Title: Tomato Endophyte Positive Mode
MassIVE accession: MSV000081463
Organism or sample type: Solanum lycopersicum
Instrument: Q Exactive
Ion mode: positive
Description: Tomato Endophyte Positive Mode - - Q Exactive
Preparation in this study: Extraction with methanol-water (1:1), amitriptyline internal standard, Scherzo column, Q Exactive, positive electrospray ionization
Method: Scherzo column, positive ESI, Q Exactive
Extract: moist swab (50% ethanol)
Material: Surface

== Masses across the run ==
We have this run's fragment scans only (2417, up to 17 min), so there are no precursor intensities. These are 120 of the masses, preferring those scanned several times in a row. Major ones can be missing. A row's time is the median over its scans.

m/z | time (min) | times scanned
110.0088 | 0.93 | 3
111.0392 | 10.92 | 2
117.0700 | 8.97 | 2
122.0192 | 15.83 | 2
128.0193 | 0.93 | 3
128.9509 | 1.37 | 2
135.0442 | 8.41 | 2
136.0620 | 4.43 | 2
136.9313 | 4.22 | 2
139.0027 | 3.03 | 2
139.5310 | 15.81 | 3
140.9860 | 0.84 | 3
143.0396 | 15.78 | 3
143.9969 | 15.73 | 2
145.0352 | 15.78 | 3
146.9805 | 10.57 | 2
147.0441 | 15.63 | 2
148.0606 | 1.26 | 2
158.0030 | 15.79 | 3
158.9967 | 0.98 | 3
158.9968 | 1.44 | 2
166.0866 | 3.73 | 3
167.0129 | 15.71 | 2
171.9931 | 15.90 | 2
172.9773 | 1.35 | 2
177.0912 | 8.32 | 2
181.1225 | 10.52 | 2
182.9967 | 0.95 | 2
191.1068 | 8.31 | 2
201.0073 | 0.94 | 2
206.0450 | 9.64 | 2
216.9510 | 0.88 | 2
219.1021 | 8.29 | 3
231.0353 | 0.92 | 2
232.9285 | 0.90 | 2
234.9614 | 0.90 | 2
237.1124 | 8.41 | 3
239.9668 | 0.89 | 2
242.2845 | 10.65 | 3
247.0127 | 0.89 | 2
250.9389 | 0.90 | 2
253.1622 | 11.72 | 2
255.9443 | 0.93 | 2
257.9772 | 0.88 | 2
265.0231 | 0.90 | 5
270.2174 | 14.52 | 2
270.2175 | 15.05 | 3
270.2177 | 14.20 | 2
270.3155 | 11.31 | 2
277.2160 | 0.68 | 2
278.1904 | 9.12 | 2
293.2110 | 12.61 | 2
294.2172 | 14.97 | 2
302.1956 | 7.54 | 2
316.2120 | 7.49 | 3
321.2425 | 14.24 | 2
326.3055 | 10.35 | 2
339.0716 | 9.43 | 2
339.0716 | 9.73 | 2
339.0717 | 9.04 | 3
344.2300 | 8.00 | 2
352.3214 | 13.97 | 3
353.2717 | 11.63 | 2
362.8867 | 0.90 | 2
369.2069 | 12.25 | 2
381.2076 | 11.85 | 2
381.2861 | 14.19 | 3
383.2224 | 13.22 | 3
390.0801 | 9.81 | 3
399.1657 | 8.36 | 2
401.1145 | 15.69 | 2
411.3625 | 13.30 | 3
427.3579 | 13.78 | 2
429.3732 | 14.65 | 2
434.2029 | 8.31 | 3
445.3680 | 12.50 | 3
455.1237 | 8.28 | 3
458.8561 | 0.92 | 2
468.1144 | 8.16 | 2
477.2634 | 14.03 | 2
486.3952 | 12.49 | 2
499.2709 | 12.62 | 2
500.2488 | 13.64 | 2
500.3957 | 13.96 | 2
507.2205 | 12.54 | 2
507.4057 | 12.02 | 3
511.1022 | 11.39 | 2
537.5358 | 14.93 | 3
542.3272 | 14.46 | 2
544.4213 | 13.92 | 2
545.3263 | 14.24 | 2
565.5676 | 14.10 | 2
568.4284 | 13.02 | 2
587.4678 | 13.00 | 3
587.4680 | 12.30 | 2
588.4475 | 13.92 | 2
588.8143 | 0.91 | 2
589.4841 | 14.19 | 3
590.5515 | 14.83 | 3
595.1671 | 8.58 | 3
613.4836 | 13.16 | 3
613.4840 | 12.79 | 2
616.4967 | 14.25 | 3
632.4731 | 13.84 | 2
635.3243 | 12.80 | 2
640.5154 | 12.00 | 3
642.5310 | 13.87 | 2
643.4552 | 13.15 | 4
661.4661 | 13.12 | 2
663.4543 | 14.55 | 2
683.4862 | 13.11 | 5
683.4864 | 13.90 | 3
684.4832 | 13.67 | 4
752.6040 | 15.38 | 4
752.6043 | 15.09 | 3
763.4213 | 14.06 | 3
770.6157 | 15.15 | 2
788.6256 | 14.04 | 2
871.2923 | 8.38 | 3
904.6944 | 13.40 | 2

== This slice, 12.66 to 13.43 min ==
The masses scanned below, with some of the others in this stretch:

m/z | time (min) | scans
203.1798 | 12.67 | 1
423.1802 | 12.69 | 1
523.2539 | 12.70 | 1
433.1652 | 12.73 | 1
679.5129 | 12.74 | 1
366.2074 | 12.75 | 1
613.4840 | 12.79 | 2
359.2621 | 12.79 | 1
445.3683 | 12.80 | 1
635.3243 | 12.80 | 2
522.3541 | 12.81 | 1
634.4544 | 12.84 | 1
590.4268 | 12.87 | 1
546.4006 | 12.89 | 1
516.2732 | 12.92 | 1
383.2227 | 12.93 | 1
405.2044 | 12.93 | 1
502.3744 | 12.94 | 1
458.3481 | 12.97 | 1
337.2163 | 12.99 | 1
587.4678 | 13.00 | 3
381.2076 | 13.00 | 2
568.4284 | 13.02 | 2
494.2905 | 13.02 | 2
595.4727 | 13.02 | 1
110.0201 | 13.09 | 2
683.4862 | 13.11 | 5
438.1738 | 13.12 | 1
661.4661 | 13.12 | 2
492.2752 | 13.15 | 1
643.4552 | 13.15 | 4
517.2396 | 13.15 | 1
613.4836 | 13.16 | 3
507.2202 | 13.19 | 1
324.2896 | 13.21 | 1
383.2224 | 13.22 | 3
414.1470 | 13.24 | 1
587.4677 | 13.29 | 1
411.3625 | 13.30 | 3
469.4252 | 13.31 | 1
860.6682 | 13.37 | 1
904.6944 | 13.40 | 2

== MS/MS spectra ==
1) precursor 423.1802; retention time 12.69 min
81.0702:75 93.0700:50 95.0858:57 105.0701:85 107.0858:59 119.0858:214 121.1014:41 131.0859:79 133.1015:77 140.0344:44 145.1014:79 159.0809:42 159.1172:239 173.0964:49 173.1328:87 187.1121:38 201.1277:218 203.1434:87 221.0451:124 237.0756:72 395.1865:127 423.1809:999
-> Ion formula probably C25H27O6+. Confidence 0.78.
Assigned peaks:
  81.0702 = C6H9+
  93.0700 = C7H9+
  95.0858 = C7H11+
  105.0701 = C8H9+
  107.0858 = C8H11+
  119.0858 = C9H11+
  121.1014 = C9H13+
  131.0859 = C10H11+
  133.1015 = C10H13+
  145.1014 = C11H13+
  159.0809 = C11H11O+
  159.1172 = C12H15+
  173.0964 = C12H13O+
  173.1328 = C13H17+
  187.1121 = C13H15O+
  201.1277 = C14H17O+
  203.1434 = C14H19O+
  221.0451 = C11H9O5+
  237.0756 = C12H13O5+
  395.1865 = C24H27O5+ loss of CO
  423.1809 = C25H27O6+ (precursor)

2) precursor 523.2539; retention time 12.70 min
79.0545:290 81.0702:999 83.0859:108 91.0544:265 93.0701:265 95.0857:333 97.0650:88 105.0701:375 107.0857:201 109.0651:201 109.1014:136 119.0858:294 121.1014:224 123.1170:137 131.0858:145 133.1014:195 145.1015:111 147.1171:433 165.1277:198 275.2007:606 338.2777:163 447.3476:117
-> Ion formula probably C27H39O10+. Confidence 0.57.
Assigned peaks:
  79.0545 = C6H7+
  81.0702 = C6H9+
  83.0859 = C6H11+
  91.0544 = C7H7+
  93.0701 = C7H9+
  95.0857 = C7H11+
  97.0650 = C6H9O+
  105.0701 = C8H9+
  107.0857 = C8H11+
  109.0651 = C7H9O+
  109.1014 = C8H13+
  119.0858 = C9H11+
  121.1014 = C9H13+
  123.1170 = C9H15+
  131.0858 = C10H11+
  133.1014 = C10H13+
  145.1015 = C11H13+
  147.1171 = C11H15+
  165.1277 = C11H17O+
  275.2007 = C18H27O2+

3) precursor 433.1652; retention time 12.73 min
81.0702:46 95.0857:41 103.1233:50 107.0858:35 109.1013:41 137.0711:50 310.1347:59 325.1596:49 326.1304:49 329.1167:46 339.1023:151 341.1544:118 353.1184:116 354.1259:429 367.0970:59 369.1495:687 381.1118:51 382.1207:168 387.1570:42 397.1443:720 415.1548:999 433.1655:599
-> Ion formula probably C26H25O6+. Confidence 0.70.
Assigned peaks:
  81.0702 = C6H9+
  95.0857 = C7H11+
  109.1013 = C8H13+
  325.1596 = C24H21O+
  329.1167 = C22H17O3+
  339.1023 = C23H15O3+
  341.1544 = C24H21O2+ loss of C2H4O4
  353.1184 = C24H17O3+
  354.1259 = C24H18O3+•
  367.0970 = C24H15O4+
  369.1495 = C25H21O3+ loss of CH2O2 + H2O
  381.1118 = C25H17O4+
  382.1207 = C25H18O4+•
  397.1443 = C26H21O4+ loss of 2 H2O
  415.1548 = C26H23O5+ loss of H2O
  433.1655 = C26H25O6+ (precursor)

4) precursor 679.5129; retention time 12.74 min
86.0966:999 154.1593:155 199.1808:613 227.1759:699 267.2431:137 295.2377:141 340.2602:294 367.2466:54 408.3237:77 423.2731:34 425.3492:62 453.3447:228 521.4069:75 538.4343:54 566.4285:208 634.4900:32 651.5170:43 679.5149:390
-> Ion C36H67N6O6+, likely [M+H]+ of C36H66N6O6; structure open. Confidence 0.95. Likely class: Carboxylic acids and derivatives.
Assigned peaks:
  86.0966 = C5H12N+
  154.1593 = C10H20N+
  199.1808 = C11H23N2O+
  227.1759 = C12H23N2O2+
  267.2431 = C16H31N2O+
  295.2377 = C17H31N2O2+
  340.2602 = C18H34N3O3+
  408.3237 = C23H42N3O3+
  425.3492 = C23H45N4O3+
  453.3447 = C24H45N4O4+
  521.4069 = C29H53N4O4+
  538.4343 = C29H56N5O4+
  566.4285 = C30H56N5O5+
  651.5170 = C35H67N6O5+ loss of CO
  679.5149 = C36H67N6O6+ (precursor)

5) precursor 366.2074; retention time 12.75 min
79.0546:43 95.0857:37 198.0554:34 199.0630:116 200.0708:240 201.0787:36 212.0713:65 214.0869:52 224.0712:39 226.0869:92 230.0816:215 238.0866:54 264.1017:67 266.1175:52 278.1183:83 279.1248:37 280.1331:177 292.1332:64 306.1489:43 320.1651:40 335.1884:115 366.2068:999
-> Tentatively Leporin A, CC=CC1Oc2c(-c3ccccc3)cn(OC)c(=O)c2C2C(C)CCCC12 or a related isomer (C23H27NO3, [M+H]+). Confidence 0.50.
Assigned peaks:
  79.0546 = C6H7+
  95.0857 = C7H11+
  198.0554 = C12H8NO2+
  199.0630 = C12H9NO2+•
  200.0708 = C12H10NO2+
  201.0787 = C12H11NO2+•
  212.0713 = C13H10NO2+
  214.0869 = C13H12NO2+
  224.0712 = C14H10NO2+
  226.0869 = C14H12NO2+
  230.0816 = C13H12NO3+
  238.0866 = C15H12NO2+
  264.1017 = C17H14NO2+
  266.1175 = C17H16NO2+
  278.1183 = C18H16NO2+ loss of C5H12O
  279.1248 = C18H17NO2+•
  280.1331 = C18H18NO2+ loss of C5H10O
  292.1332 = C19H18NO2+ loss of C4H10O
  306.1489 = C20H20NO2+ loss of C3H8O
  320.1651 = C21H22NO2+ loss of C2H6O
  335.1884 = C22H25NO2+•
  366.2068 = C23H28NO3+ (precursor)
Possible structures for C23H27NO3 [M+H]+ (probability):
  Leporin A, CC=CC1Oc2c(-c3ccccc3)cn(OC)c(=O)c2C2C(C)CCCC12 0.31
  CC=CC1Oc2c(-c3ccccc3)cn(OC)c(=O)c2C2CC(C)CCC12 0.04
  C=CC1(C)CC(C)=CC(C)C1c1c(O)c(-c2ccccc2)cn(OC)c1=O (in silico) 0.03
  something else 0.62

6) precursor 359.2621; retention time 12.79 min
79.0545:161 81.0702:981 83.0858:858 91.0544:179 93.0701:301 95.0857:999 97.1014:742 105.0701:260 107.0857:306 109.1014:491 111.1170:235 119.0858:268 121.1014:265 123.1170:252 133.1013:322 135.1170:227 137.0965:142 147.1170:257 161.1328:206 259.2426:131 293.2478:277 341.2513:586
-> Precursor loses H2O to 341.2513. Small ions: 147.1170 C11H15+, 137.0965 C9H13O+, 135.1170 C10H15+, 133.1013 C10H13+, 123.1170 C9H15+, 121.1014 C9H13+, 119.0858 C9H11+, 111.1170 C8H15+, 109.1014 C8H13+, 107.0857 C8H11+, 105.0701 C8H9+, 97.1014 C7H13+, 95.0857 C7H11+, 93.0701 C7H9+, 91.0544 C7H7+, 83.0858 C6H11+, 81.0702 C6H9+, 79.0545 C6H7+. Candidate ion formulas, none certain: C20H39O3S+ 0.46. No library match.

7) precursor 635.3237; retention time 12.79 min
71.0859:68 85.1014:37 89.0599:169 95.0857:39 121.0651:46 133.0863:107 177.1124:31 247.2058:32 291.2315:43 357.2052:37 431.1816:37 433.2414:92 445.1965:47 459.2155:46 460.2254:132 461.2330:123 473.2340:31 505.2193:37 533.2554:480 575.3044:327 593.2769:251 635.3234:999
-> Ion formula probably C38H43N4O5+. Confidence 0.69.
Assigned peaks:
  71.0859 = C5H11+
  85.1014 = C6H13+
  95.0857 = C7H11+
  121.0651 = C8H9O+
  247.2058 = C17H27O+
  291.2315 = C19H31O2+
  445.1965 = C35H25+
  533.2554 = C33H33N4O3+
  575.3044 = C36H39N4O3+ loss of C2H4O2
  593.2769 = C35H37N4O5+ loss of C3H6
  635.3234 = C38H43N4O5+ (precursor)

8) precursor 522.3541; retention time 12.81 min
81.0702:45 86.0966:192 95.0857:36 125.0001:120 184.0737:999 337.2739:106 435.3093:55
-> Ion formula C26H53NO7P+; adduct and structure open. Confidence 1.00.
Assigned peaks:
  81.0702 = C6H9+
  86.0966 = C5H12N+
  125.0001 = C2H6O4P+
  184.0737 = C5H15NO4P+
  337.2739 = C21H37O3+

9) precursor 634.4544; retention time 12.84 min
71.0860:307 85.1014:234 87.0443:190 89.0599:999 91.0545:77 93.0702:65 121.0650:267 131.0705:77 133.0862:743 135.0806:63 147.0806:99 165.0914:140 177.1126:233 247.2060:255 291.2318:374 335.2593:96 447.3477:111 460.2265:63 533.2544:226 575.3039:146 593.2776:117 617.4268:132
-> Level 2: Nonoxynol-9 | C33H60O10 | [M+NH4]+ | CCCCCCCCCc1ccc(OCCOCCOCCOCCOCCOCCOCCOCCOCCO)cc1.
Assigned peaks:
  71.0860 = C5H11+ (piece *CCCCC)
  85.1014 = C6H13+ (piece *CCCCCC)
  87.0443 = C4H7O2+
  89.0599 = C4H9O2+ (piece *CCOCCO)
  91.0545 = C7H7+ benzyl/tropylium
  93.0702 = C7H9+
  121.0650 = C8H9O+
  131.0705 = C6H11O3+
  133.0862 = C6H13O3+ (piece *CCOCCOCCO)
  135.0806 = C9H11O+
  147.0806 = C10H11O+
  165.0914 = C10H13O2+
  177.1126 = C8H17O4+ (piece *CCOCCOCCOCCO)
  247.2060 = C17H27O+ (piece *CCOc1ccc(CCCCCCCCC)cc1)
  291.2318 = C19H31O2+ (piece *CCOCCOc1ccc(CCCCCCCCC)cc1)
  335.2593 = C21H35O3+ (piece *CCOCCOCCOc1ccc(CCCCCCCCC)cc1)
  617.4268 = C33H61O10+ loss of NH3

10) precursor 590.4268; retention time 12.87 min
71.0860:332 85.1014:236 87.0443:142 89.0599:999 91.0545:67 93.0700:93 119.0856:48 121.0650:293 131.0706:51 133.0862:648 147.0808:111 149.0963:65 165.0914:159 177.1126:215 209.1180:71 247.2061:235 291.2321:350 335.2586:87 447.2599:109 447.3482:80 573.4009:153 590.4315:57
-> Tentatively CCCCCCCCCc1ccc(OCCOCCOCCOCCOCCOCCOCCOCCO)cc1 or a related isomer (C31H56O9, [M+NH4]+). Confidence 0.52.
Assigned peaks:
  71.0860 = C5H11+
  85.1014 = C6H13+
  87.0443 = C4H7O2+
  91.0545 = C7H7+
  93.0700 = C7H9+
  119.0856 = C9H11+
  121.0650 = C8H9O+
  131.0706 = C6H11O3+
  147.0808 = C10H11O+
  149.0963 = C10H13O+
  165.0914 = C10H13O2+
  209.1180 = C12H17O3+
  247.2061 = C17H27O+
  291.2321 = C19H31O2+
  447.2599 = C22H39O9+
  447.3482 = C28H47O4+
  573.4009 = C31H57O9+ loss of NH3
  590.4315 = C31H60NO9+ (precursor)
Possible structures for C31H56O9 [M+NH4]+ (probability):
  CCCCCCCCCc1ccc(OCCOCCOCCOCCOCCOCCOCCOCCO)cc1 0.30
  CCCCCCC(C)(C)c1ccc(OCCOCCOCCOCCOCCOCCOCCOCCO)cc1 0.20
  something else 0.50

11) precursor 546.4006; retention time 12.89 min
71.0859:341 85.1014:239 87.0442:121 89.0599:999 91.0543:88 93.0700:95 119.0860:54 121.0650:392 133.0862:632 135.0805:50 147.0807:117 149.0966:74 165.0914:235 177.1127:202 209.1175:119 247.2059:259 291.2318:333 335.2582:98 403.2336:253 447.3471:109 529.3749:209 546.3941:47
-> Tentatively CCCCCCCCCc1ccc(OCCOCCOCCOCCOCCOCCOCCO)cc1 or a related isomer (C29H52O8, [M+NH4]+). Confidence 0.52. Likely class: Benzene and substituted derivatives.
Assigned peaks:
  71.0859 = C5H11+
  85.1014 = C6H13+
  87.0442 = C4H7O2+
  91.0543 = C7H7+
  93.0700 = C7H9+
  119.0860 = C9H11+
  121.0650 = C8H9O+
  135.0805 = C9H11O+
  147.0807 = C10H11O+
  149.0966 = C10H13O+
  165.0914 = C10H13O2+
  209.1175 = C12H17O3+
  247.2059 = C17H27O+
  291.2318 = C19H31O2+
  403.2336 = C20H35O8+
  447.3471 = C28H47O4+
  529.3749 = C29H53O8+ loss of NH3
Possible structures for C29H52O8 [M+NH4]+ (probability):
  CCCCCCCCCc1ccc(OCCOCCOCCOCCOCCOCCOCCO)cc1 0.22
  CCCCCCC(C)(C)c1ccc(OCCOCCOCCOCCOCCOCCOCCO)cc1 0.18
  something else 0.60

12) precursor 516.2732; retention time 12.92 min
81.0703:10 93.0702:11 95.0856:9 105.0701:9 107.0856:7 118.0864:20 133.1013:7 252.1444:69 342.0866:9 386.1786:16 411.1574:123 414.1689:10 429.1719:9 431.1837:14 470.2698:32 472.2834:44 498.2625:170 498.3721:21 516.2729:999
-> Precursor loses H2O to 498.2625, CO2 to 472.2834, CH2O2 to 470.2698. Small ions: 118.0864 C5H12NO2+, 105.0701 C8H9+, 95.0856 C7H11+, 93.0702 C7H9+, 81.0703 C6H9+. Candidate ion formulas, none certain: C24H42N3O7S+ 0.48. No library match.

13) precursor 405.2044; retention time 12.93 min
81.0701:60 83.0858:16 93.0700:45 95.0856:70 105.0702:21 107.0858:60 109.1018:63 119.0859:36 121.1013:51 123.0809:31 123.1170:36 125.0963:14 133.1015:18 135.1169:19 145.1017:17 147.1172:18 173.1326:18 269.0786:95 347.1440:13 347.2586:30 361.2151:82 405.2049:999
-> Ion formula probably C24H30NaO4+. This ion alone may not settle the call. Confidence 0.79.
Assigned peaks:
  81.0701 = C6H9+
  83.0858 = C6H11+
  93.0700 = C7H9+
  95.0856 = C7H11+
  105.0702 = C8H9+
  107.0858 = C8H11+
  109.1018 = C8H13+
  119.0859 = C9H11+
  121.1013 = C9H13+
  123.0809 = C8H11O+
  123.1170 = C9H15+
  125.0963 = C8H13O+
  133.1015 = C10H13+
  135.1169 = C10H15+
  145.1017 = C11H13+
  147.1172 = C11H15+
  173.1326 = C13H17+
  269.0786 = C14H14NaO4+
  361.2151 = C23H30NaO2+ loss of CO2
  405.2049 = C24H30NaO4+ (precursor)

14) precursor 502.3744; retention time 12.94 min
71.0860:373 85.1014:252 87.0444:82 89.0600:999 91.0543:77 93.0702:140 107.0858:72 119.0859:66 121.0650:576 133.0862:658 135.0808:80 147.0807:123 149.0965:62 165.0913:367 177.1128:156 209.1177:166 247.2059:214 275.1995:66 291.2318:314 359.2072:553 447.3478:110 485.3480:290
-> Tentatively CCCCCCCCCc1ccc(OCCOCCOCCOCCOCCOCCO)cc1 or a related isomer (C27H48O7, [M+NH4]+). Confidence 0.51.
Assigned peaks:
  71.0860 = C5H11+
  85.1014 = C6H13+
  87.0444 = C4H7O2+
  91.0543 = C7H7+
  93.0702 = C7H9+
  107.0858 = C8H11+
  119.0859 = C9H11+
  121.0650 = C8H9O+
  135.0808 = C9H11O+
  147.0807 = C10H11O+
  149.0965 = C10H13O+
  165.0913 = C10H13O2+
  209.1177 = C12H17O3+
  247.2059 = C17H27O+
  275.1995 = C18H27O2+
  359.2072 = C18H31O7+
  485.3480 = C27H49O7+ loss of NH3
Possible structures for C27H48O7 [M+NH4]+ (probability):
  CCCCCCCCCc1ccc(OCCOCCOCCOCCOCCOCCO)cc1 0.19
  CCCCCCC(C)(C)c1ccc(OCCOCCOCCOCCOCCOCCO)cc1 0.06
  CCCCCCCCCc1ccccc1OCCOCCOCCOCCOCCOCCO 0.03
  something else 0.72

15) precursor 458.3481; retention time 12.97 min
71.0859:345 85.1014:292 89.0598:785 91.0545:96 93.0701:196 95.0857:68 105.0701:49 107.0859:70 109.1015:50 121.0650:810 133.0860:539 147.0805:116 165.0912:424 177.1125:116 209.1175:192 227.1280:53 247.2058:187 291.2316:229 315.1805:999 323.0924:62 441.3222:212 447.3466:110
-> Ion C25H48NO6+, likely [M+NH4]+ of C25H44O6; structure open. Confidence 0.98. Likely class: Benzene and substituted derivatives.
Assigned peaks:
  71.0859 = C5H11+
  85.1014 = C6H13+
  91.0545 = C7H7+
  93.0701 = C7H9+
  95.0857 = C7H11+
  105.0701 = C8H9+
  107.0859 = C8H11+
  109.1015 = C8H13+
  121.0650 = C8H9O+
  147.0805 = C10H11O+
  165.0912 = C10H13O2+
  209.1175 = C12H17O3+
  227.1280 = C12H19O4+
  247.2058 = C17H27O+
  315.1805 = C16H27O6+
  441.3222 = C25H45O6+ loss of NH3
Possible structures for C25H44O6 [M+NH4]+ (probability):
  CCCCCCC(C)(C)c1ccc(OCCOCCOCCOCCOCCO)cc1 0.28
  CCCCCCCCCc1ccc(OCCOCCOCCOCCOCCO)cc1 0.14
  something else 0.58

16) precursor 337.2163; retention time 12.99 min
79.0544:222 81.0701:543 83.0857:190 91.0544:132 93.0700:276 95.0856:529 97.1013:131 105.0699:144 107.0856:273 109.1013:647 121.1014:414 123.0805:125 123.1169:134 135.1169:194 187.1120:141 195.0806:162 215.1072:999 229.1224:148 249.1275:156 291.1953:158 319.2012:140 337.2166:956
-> Ion formula C23H29O2+; adduct and structure open. Confidence 0.98.
Assigned peaks:
  79.0544 = C6H7+
  81.0701 = C6H9+
  83.0857 = C6H11+
  91.0544 = C7H7+
  93.0700 = C7H9+
  95.0856 = C7H11+
  97.1013 = C7H13+
  105.0699 = C8H9+
  107.0856 = C8H11+
  109.1013 = C8H13+
  121.1014 = C9H13+
  123.0805 = C8H11O+
  123.1169 = C9H15+
  135.1169 = C10H15+
  187.1120 = C13H15O+
  195.0806 = C14H11O+
  215.1072 = C14H15O2+
  229.1224 = C15H17O2+
  249.1275 = C18H17O+ loss of C5H12O
  337.2166 = C23H29O2+ (precursor)

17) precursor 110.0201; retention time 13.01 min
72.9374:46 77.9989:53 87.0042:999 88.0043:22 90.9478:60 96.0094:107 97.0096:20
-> Reads as inorganic or metal-containing ion. Confidence 0.92.

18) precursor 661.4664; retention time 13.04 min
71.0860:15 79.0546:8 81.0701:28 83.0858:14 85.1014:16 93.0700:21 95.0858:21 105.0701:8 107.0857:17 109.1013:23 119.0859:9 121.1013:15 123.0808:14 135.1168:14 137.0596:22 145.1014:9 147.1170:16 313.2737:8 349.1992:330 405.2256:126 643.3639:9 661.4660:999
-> Ion C37H66NaO8+, likely [M+Na]+ of C37H66O8; structure open. Confidence 0.97.
Assigned peaks:
  71.0860 = C5H11+
  81.0701 = C6H9+
  83.0858 = C6H11+
  85.1014 = C6H13+
  93.0700 = C7H9+
  95.0858 = C7H11+
  107.0857 = C8H11+
  109.1013 = C8H13+
  121.1013 = C9H13+
  123.0808 = C8H11O+
  135.1168 = C10H15+
  137.0596 = C8H9O2+
  147.1170 = C11H15+
  349.1992 = C18H30NaO5+
  405.2256 = C21H34NaO6+
  661.4660 = C37H66NaO8+ (precursor)
Possible structures for C37H66O8 [M+Na]+ (probability):
  CCCCCC(O)C=CC1C(O)CC(O)C1CC=CCC(=O)OCC(O)COC(=O)CCCCCCCCCCCCC(C)C 0.16
  CCCCCCCCCCCCCCCC(=O)OCC(O)COC(=O)CC=CCC1C(O)CC(O)C1C=CC(O)CCCCC 0.09
  CCCCCC(O)C=CC1C(O)CC(O)C1CC=CCC(=O)OC(CO)COC(=O)CCCCCCCCCCCCC(C)C 0.03
  CCCCCCCCCCCCCCCC(=O)OCC(CO)OC(=O)CC=CCC1C(O)CC(O)C1C=CC(O)CCCCC 0.03
  something else 0.69

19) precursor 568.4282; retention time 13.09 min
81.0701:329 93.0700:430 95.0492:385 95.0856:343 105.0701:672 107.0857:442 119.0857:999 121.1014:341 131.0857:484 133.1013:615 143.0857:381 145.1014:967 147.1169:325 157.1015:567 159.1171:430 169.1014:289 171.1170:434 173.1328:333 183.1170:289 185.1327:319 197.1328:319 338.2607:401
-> Small ions: 173.1328 C13H17+, 171.1170 C13H15+, 169.1014 C13H13+, 159.1171 C12H15+, 157.1015 C12H13+, 147.1169 C11H15+, 145.1014 C11H13+, 143.0857 C11H11+, 133.1013 C10H13+, 131.0857 C10H11+, 121.1014 C9H13+, 119.0857 C9H11+, 107.0857 C8H11+, 105.0701 C8H9+, 95.0856 C7H11+, 93.0700 C7H9+, 81.0701 C6H9+. Candidate ion formulas, none certain: C36H59NO2P+ 0.11. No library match.

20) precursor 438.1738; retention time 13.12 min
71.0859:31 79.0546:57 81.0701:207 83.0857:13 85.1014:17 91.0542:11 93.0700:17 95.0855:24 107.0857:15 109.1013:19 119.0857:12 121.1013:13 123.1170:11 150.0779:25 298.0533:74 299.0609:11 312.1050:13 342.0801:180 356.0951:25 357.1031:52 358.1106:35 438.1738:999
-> Small ions: 123.1170 C9H15+, 121.1013 C9H13+, 119.0857 C9H11+, 109.1013 C8H13+, 107.0857 C8H11+, 95.0855 C7H11+, 93.0700 C7H9+, 91.0542 C7H7+, 85.1014 C6H13+, 83.0857 C6H11+, 81.0701 C6H9+, 79.0546 C6H7+, 71.0859 C5H11+. Candidate ion formulas, none certain: C25H28NO4S+ 0.39; C19H29NNaO9+ 0.09. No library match.

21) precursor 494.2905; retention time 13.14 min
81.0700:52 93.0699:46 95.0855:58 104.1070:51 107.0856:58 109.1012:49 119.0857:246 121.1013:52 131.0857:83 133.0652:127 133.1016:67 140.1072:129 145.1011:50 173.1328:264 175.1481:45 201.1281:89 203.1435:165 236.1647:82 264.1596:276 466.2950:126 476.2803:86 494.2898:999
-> Ion formula C30H40NO5+; adduct and structure open. Confidence 0.98.
Assigned peaks:
  81.0700 = C6H9+
  93.0699 = C7H9+
  95.0855 = C7H11+
  104.1070 = C5H14NO+
  107.0856 = C8H11+
  109.1012 = C8H13+
  119.0857 = C9H11+
  121.1013 = C9H13+
  131.0857 = C10H11+
  133.0652 = C9H9O+
  133.1016 = C10H13+
  140.1072 = C8H14NO+
  145.1011 = C11H13+
  173.1328 = C13H17+
  175.1481 = C13H19+
  201.1281 = C14H17O+
  203.1435 = C14H19O+
  236.1647 = C14H22NO2+
  264.1596 = C15H22NO3+
  466.2950 = C29H40NO4+ loss of CO
  476.2803 = C30H38NO4+ loss of H2O
  494.2898 = C30H40NO5+ (precursor)

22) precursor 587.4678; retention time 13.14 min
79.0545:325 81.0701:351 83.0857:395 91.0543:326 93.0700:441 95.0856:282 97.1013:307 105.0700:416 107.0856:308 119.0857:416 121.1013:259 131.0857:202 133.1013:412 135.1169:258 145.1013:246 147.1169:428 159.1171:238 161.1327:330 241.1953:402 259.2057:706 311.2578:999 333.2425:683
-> Ion formula probably C37H63O5+. Confidence 0.80.
Assigned peaks:
  79.0545 = C6H7+
  81.0701 = C6H9+
  83.0857 = C6H11+
  91.0543 = C7H7+
  93.0700 = C7H9+
  95.0856 = C7H11+
  97.1013 = C7H13+
  105.0700 = C8H9+
  107.0856 = C8H11+
  119.0857 = C9H11+
  121.1013 = C9H13+
  131.0857 = C10H11+
  133.1013 = C10H13+
  135.1169 = C10H15+
  145.1013 = C11H13+
  147.1169 = C11H15+
  159.1171 = C12H15+
  161.1327 = C12H17+
  241.1953 = C18H25+
  259.2057 = C18H27O+
  311.2578 = C19H35O3+
  333.2425 = C21H33O3+

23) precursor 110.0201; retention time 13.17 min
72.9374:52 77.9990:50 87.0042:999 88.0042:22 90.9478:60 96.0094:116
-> Reads as inorganic or metal-containing ion. Confidence 0.92.

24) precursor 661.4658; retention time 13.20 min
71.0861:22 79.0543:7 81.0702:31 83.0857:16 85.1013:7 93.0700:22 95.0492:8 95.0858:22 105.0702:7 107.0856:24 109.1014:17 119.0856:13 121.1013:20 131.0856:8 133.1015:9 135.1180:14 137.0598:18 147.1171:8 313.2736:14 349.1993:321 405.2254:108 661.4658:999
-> Ion C37H66NaO8+, likely [M+Na]+ of C37H66O8; structure open. Confidence 0.96.
Assigned peaks:
  71.0861 = C5H11+
  81.0702 = C6H9+
  83.0857 = C6H11+
  93.0700 = C7H9+
  95.0858 = C7H11+
  107.0856 = C8H11+
  109.1014 = C8H13+
  119.0856 = C9H11+
  121.1013 = C9H13+
  135.1180 = C10H15+
  137.0598 = C8H9O2+
  313.2736 = C19H37O3+
  349.1993 = C18H30NaO5+
  405.2254 = C21H34NaO6+
  661.4658 = C37H66NaO8+ (precursor)
Possible structures for C37H66O8 [M+Na]+ (probability):
  CCCCCC(O)C=CC1C(O)CC(O)C1CC=CCC(=O)OCC(O)COC(=O)CCCCCCCCCCCCC(C)C 0.16
  CCCCCCCCCCCCCCCC(=O)OCC(O)COC(=O)CC=CCC1C(O)CC(O)C1C=CC(O)CCCCC 0.09
  CCCCCC(O)C=CC1C(O)CC(O)C1CC=CCC(=O)OC(CO)COC(=O)CCCCCCCCCCCCC(C)C 0.03
  CCCCCCCCCCCCCCCC(=O)OCC(CO)OC(=O)CC=CCC1C(O)CC(O)C1C=CC(O)CCCCC 0.03
  something else 0.69

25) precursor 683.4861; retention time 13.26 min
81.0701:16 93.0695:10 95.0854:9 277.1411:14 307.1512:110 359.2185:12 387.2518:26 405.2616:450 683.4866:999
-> Candidate ion formulas, none certain: C40H68NaO7+ 0.47. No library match.

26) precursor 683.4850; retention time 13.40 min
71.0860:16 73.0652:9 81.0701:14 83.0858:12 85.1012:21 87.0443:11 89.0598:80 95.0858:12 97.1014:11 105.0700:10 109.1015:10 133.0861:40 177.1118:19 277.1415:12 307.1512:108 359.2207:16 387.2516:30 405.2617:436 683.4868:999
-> Small ions: 89.0598 C4H9O2+. Candidate ion formulas, none certain: C40H68NaO7+ 0.22; C37H67N2O9+ 0.11. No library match.

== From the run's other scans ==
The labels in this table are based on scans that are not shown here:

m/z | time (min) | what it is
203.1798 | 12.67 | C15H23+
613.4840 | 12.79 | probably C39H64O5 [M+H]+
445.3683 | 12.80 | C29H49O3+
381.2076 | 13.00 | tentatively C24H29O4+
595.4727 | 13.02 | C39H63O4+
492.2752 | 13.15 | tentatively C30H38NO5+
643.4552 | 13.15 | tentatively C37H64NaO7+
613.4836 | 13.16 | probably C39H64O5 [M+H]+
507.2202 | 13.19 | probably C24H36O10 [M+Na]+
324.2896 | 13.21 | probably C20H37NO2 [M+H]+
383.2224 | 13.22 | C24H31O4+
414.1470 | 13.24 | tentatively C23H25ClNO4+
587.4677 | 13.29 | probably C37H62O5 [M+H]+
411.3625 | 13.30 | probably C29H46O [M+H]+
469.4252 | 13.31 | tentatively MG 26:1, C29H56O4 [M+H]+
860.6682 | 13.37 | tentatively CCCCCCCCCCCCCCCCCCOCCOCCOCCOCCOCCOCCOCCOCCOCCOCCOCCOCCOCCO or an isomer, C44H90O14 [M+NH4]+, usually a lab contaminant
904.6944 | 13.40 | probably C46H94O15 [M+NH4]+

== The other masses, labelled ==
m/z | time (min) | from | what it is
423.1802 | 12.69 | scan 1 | tentatively C25H27O6+
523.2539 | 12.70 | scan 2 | tentatively C27H39O10+
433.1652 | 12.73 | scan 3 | tentatively C26H25O6+
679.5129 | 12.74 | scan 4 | probably C36H66N6O6 [M+H]+
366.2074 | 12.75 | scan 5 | tentatively Leporin A or an isomer, C23H27NO3 [M+H]+
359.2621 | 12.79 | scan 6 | unknown
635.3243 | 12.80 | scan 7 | tentatively C38H43N4O5+
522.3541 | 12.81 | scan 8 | C26H53NO7P+
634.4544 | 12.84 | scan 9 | putatively Nonoxynol-9, C33H60O10 [M+NH4]+, usually a lab contaminant
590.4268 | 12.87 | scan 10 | tentatively CCCCCCCCCc1ccc(OCCOCCOCCOCCOCCOCCOCCOCCO)cc1 or an isomer, C31H56O9 [M+NH4]+, usually a lab contaminant
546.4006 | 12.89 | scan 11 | tentatively CCCCCCCCCc1ccc(OCCOCCOCCOCCOCCOCCOCCO)cc1 or an isomer, C29H52O8 [M+NH4]+, usually a lab contaminant
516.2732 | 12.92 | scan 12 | unknown
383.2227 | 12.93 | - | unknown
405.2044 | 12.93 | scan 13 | tentatively C24H30NaO4+
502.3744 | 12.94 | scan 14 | tentatively CCCCCCCCCc1ccc(OCCOCCOCCOCCOCCOCCO)cc1 or an isomer, C27H48O7 [M+NH4]+, usually a lab contaminant
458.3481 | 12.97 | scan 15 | probably C25H44O6 [M+NH4]+, in a PEG-type series, so probably a contaminant
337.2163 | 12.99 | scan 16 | C23H29O2+
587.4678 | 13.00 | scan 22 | tentatively C37H63O5+
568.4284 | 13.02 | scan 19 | unknown
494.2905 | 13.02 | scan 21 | C30H40NO5+
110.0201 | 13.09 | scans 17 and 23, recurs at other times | probably an inorganic or metal-containing ion (perhaps background, or a peak's tail)
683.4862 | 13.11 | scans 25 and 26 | unknown
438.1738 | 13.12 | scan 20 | unknown
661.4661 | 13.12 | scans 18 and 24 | probably C37H66O8 [M+Na]+
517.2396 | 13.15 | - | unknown